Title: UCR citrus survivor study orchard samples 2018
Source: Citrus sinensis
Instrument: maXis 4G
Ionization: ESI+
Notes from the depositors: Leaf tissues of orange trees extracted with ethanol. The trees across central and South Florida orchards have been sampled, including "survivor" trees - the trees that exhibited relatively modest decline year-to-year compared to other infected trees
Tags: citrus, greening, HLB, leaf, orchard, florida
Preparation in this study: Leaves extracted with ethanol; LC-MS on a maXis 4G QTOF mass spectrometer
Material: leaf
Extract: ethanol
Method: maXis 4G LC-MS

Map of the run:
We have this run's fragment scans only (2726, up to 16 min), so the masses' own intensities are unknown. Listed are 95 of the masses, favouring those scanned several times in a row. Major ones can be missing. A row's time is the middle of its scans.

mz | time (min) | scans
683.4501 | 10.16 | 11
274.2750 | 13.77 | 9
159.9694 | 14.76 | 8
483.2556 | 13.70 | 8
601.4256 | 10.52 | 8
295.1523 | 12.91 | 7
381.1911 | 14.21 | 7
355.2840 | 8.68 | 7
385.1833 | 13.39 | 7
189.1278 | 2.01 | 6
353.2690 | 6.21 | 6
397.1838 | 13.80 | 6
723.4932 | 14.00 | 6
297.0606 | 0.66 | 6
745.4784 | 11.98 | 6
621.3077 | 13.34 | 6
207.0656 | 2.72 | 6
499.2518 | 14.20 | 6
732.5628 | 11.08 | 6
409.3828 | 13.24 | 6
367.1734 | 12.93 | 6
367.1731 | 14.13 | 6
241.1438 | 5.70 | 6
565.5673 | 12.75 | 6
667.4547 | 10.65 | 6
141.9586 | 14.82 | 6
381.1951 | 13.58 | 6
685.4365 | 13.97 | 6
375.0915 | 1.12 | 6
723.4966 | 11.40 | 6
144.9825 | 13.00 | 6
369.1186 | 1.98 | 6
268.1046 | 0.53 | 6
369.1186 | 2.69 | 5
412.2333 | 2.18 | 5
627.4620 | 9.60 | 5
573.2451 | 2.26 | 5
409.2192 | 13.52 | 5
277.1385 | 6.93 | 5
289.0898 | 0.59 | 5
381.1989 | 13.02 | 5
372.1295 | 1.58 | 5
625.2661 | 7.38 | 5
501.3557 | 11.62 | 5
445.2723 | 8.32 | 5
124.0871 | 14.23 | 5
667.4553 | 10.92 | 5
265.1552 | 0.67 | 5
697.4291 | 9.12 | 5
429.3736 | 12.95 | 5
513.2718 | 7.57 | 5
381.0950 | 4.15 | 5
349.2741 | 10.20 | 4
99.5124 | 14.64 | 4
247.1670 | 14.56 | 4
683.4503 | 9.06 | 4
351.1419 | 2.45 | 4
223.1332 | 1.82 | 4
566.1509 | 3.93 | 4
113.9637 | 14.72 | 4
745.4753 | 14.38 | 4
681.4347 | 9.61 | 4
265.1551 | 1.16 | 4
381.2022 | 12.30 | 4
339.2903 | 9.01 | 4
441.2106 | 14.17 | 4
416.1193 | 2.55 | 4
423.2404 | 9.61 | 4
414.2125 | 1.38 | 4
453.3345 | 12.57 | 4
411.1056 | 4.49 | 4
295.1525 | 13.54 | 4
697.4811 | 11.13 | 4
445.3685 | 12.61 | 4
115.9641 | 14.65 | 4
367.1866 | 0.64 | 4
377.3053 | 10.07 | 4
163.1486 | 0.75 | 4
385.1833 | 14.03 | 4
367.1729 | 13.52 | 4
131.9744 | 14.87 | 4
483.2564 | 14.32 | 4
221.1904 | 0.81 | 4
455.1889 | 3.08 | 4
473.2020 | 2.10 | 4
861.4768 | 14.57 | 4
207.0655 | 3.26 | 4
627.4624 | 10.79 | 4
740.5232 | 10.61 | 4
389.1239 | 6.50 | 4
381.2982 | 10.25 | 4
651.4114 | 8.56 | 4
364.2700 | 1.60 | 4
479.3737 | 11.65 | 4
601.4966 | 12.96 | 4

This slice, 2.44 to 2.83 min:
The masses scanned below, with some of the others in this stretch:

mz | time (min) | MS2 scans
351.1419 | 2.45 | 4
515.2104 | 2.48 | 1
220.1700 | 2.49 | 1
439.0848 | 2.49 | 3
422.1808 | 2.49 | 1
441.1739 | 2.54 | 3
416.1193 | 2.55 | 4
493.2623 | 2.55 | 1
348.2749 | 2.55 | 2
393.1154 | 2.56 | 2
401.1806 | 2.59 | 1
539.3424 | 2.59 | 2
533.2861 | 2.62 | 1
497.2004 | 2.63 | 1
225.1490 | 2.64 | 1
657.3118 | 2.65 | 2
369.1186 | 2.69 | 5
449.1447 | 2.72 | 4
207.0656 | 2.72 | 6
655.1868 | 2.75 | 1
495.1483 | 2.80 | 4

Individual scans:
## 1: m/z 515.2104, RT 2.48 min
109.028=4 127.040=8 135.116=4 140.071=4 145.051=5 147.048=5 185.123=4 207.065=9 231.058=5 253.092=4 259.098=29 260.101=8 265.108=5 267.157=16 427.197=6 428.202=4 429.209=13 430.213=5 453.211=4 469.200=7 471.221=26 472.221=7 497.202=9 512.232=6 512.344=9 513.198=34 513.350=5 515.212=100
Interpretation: Composition C22H36NaO12+; not identified further. (p = 0.92).
Fragment ions:
  515.212 C22H36NaO12+ precursor
  497.202 C22H34NaO11+
  471.221 C21H36NaO10+
  453.211 C21H34NaO9+
  429.209 C19H34NaO9+
  427.197 C21H31O9+
  267.157 C13H24NaO4+
  265.108 C14H17O5+
  259.098 C15H15O4+
  253.092 C9H17O8+
  207.065 C11H11O4+
  135.116 C10H15+
  127.040 C6H7O3+
  109.028 C6H5O2+

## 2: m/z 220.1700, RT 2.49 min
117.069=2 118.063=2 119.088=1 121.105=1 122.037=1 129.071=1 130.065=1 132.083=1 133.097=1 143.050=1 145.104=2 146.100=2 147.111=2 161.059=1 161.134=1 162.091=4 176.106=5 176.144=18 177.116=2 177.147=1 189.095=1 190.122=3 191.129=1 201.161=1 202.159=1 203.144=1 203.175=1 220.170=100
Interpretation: Composition C14H22NO+; not identified further. A better scan would help confirm this. (p = 0.95).
Fragment ions:
  220.170 C14H22NO+ precursor
  203.144 C14H19O+
  202.159 C14H20N+
  190.122 C12H16NO+
  177.116 C11H15NO+•
  176.144 C12H18N+
  162.091 C10H12NO+
  117.069 C9H9+

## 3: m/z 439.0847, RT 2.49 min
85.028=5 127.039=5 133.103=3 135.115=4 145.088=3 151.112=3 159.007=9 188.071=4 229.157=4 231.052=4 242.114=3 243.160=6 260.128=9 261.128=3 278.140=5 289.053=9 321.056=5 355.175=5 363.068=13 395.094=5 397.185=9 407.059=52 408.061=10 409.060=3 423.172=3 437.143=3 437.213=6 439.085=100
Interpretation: Ion C17H20NaO12+, likely [M+Na]+ of C17H20O12; structure open. (p = 0.97).
Fragment ions:
  439.085 C17H20NaO12+ precursor
  407.059 C16H16NaO11+
  363.068 C15H16NaO9+
  289.053 C9H14NaO9+
  151.112 C10H15O+
  127.039 C6H7O3+
  85.028 C4H5O2+

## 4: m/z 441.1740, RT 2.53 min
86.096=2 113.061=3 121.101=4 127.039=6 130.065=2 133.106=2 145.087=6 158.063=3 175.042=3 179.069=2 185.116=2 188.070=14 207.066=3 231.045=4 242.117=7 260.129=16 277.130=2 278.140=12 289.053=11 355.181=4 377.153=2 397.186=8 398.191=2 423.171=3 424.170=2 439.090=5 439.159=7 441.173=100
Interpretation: Small ions: 130.065 C9H8N+, 127.039 C6H7O3+, 121.101 C9H13+, 86.096 C5H12N+. No formula scored well. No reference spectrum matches.

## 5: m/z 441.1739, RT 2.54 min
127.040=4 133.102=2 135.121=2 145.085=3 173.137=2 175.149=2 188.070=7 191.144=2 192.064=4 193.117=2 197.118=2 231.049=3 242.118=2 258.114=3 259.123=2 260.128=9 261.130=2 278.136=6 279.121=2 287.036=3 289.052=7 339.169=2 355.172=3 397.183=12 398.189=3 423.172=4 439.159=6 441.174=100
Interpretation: Tentative composition C19H30NaO10+. A better scan would help confirm this.

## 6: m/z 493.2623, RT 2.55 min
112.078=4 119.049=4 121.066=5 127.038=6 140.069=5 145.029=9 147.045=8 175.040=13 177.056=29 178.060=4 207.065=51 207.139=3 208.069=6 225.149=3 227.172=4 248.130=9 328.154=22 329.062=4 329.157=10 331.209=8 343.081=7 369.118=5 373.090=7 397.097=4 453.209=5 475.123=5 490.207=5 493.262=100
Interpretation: Precursor loses C6H10O5 to 331.209. No formula scored well. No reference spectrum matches.

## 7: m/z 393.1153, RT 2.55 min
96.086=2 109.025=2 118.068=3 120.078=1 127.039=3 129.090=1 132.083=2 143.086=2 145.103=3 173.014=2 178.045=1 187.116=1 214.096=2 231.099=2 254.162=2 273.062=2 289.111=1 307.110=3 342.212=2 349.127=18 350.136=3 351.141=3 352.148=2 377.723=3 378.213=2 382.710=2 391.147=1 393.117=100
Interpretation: Tentative composition C17H22NaO9+. A better scan would help confirm this.

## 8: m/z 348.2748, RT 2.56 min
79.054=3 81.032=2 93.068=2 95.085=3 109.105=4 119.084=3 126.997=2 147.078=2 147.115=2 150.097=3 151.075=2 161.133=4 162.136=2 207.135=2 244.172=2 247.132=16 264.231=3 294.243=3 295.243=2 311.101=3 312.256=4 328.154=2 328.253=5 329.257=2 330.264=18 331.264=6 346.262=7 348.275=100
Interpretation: Tentative composition C18H38NO5+.

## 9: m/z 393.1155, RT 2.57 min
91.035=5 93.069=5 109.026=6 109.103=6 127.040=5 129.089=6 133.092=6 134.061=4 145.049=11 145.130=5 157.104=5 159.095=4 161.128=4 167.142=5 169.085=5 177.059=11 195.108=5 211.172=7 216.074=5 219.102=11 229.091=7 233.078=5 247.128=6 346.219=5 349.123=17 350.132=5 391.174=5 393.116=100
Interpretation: Tentative composition C17H22NaO9+. A better scan would help confirm this.

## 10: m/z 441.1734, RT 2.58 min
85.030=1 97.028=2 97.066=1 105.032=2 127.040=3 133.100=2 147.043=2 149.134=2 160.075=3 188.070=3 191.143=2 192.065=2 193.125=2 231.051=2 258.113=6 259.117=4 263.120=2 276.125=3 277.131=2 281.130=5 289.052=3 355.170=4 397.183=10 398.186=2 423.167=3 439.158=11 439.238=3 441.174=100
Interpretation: Tentative composition C19H30NaO10+. A better scan would help confirm this.

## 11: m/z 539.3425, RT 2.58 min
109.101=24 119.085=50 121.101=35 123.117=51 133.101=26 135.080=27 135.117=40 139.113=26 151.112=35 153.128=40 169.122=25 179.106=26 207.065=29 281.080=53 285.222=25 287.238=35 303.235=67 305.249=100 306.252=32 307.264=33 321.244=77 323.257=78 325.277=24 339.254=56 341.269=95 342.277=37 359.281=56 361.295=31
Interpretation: Small ions: 169.122 C10H17O2+, 153.128 C10H17O+, 151.112 C10H15O+, 135.117 C10H15+, 133.101 C10H13+, 123.117 C9H15+, 121.101 C9H13+, 119.085 C9H11+, 109.101 C8H13+. No formula scored well. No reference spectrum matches.

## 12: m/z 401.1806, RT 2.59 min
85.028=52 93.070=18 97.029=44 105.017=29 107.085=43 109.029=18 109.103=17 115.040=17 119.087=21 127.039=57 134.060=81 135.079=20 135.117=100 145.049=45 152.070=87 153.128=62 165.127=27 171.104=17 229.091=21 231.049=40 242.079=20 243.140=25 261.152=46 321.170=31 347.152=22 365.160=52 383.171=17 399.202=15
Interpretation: Tentative composition C19H29O9+. A better scan would help confirm this. (p = 0.81).
Fragment ions:
  383.171 C19H27O8+
  365.160 C19H25O7+
  321.170 C18H25O5+
  242.079 C11H14O6+•
  229.091 C7H17O8+
  153.128 C10H17O+
  145.049 C6H9O4+
  135.117 C10H15+
  127.039 C6H7O3+
  115.040 C5H7O3+
  109.029 C6H5O2+
  107.085 C8H11+
  97.029 C5H5O2+
  93.070 C7H9+
  85.028 C4H5O2+

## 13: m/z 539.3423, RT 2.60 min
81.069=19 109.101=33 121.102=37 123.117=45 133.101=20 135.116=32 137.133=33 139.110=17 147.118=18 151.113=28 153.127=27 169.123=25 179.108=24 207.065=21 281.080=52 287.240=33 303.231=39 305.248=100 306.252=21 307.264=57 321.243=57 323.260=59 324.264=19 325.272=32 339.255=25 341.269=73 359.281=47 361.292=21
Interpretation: Small ions: 169.123 C10H17O2+, 137.133 C10H17+, 133.101 C10H13+, 123.117 C9H15+, 109.101 C8H13+, 81.069 C6H9+. No formula scored well. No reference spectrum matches.

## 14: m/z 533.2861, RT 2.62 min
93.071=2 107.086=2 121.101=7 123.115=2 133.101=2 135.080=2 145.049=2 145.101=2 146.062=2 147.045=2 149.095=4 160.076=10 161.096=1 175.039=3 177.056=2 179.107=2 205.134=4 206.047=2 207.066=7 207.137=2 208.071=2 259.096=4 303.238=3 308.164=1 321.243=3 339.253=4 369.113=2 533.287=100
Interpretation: Tentative composition C28H41N2O8+. (p = 0.51).
Fragment ions:
  533.287 C28H41N2O8+ precursor
  339.253 C20H35O4+
  321.243 C20H33O3+
  308.164 C20H22NO2+
  259.096 C15H15O4+
  207.137 C13H19O2+
  207.066 C11H11O4+
  205.134 C12H17N2O+
  179.107 C11H15O2+
  175.039 C10H7O3+
  161.096 C11H13O+
  160.076 C10H10NO+
  145.101 C11H13+
  145.049 C6H9O4+
  135.080 C9H11O+
  133.101 C10H13+
  121.101 C9H13+
  107.086 C8H11+
  93.071 C7H9+

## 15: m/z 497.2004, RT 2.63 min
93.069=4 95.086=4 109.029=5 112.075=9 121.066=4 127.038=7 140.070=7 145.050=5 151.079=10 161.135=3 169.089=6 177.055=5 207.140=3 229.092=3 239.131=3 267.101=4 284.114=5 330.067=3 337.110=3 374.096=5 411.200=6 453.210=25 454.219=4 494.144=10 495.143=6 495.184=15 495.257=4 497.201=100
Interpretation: Tentative composition C22H34NaO11+. A better scan would help confirm this.

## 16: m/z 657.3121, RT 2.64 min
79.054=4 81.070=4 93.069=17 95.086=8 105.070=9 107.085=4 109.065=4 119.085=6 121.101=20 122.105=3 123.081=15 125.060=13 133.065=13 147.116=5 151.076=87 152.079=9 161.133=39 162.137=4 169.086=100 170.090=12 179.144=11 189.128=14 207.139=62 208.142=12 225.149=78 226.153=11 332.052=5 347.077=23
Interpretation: Tentative composition C32H49O14+. (p = 0.62).
Fragment ions:
  347.077 C17H15O8+
  225.149 C13H21O3+
  207.139 C13H19O2+
  189.128 C13H17O+
  179.144 C12H19O+
  169.086 C9H13O3+
  161.133 C12H17+
  151.076 C9H11O2+
  133.065 C9H9O+
  125.060 C7H9O2+
  123.081 C8H11O+
  121.101 C9H13+
  119.085 C9H11+
  105.070 C8H9+
  95.086 C7H11+
  93.069 C7H9+

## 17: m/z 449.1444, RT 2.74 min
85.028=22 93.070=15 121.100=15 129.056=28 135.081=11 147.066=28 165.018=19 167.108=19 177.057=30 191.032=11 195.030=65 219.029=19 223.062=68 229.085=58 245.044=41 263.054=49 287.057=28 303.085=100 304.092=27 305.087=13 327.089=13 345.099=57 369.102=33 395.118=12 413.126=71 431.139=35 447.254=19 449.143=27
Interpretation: Ion C22H25O10+, likely [M+H]+ of C22H24O10; structure open.

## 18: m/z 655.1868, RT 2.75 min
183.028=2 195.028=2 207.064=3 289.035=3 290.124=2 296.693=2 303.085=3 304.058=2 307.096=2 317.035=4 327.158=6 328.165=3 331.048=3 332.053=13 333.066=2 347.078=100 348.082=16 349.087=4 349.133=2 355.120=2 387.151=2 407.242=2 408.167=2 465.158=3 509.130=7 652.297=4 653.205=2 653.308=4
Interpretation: Composition C29H35O17+; not identified further.

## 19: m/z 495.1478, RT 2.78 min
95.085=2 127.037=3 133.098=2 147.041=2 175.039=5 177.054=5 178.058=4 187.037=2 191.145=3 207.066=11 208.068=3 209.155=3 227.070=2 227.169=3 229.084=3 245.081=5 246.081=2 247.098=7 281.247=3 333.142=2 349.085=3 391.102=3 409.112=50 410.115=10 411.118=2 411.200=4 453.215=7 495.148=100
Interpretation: [M+Na]+ of C21H28O12; a weak lead is COc1cc(C=CC(=O)OCC2OC(OC(C)(C)C(=O)O)C(O)C(O)C2O)cc(OC)c1O or something close to it. (p = 0.60).
Fragment ions:
  495.148 C21H28NaO12+ precursor
  409.112 C17H22NaO10+
  245.081 C14H13O4+
  229.084 C12H14NaO3+
  227.070 C14H11O3+
  209.155 C13H21O2+
  207.066 C11H11O4+
  187.037 C9H8NaO3+
  177.054 C10H9O3+
  175.039 C10H7O3+
  147.041 C7H8NaO2+
  127.037 C4H8NaO3+
  95.085 C7H11+

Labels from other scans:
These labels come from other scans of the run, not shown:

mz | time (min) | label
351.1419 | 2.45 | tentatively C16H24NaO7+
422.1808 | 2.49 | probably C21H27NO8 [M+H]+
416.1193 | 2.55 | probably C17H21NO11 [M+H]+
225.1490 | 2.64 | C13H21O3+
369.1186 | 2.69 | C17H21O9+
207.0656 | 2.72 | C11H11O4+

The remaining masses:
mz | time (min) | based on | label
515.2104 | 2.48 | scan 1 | C22H36NaO12+
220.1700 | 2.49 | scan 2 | probably C14H22NO+
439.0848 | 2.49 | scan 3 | probably C17H20O12 [M+Na]+
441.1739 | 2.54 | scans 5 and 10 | tentatively C19H30NaO10+
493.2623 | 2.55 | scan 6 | unknown
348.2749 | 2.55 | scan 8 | tentatively C18H38NO5+
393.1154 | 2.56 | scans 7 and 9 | tentatively C17H22NaO9+
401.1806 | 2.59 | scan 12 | tentatively C19H29O9+
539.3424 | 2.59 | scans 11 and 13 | unknown
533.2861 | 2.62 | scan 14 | tentatively C28H41N2O8+
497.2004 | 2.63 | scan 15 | tentatively C22H34NaO11+
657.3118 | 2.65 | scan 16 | tentatively C32H49O14+
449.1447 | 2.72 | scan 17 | probably C22H24O10 [M+H]+
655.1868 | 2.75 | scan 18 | probably C29H35O17+
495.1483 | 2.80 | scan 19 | tentatively COc1cc(C=CC(=O)OCC2OC(OC(C)(C)C(=O)O)C(O)C(O)C2O)cc(OC)c1O or an isomer, C21H28O12 [M+Na]+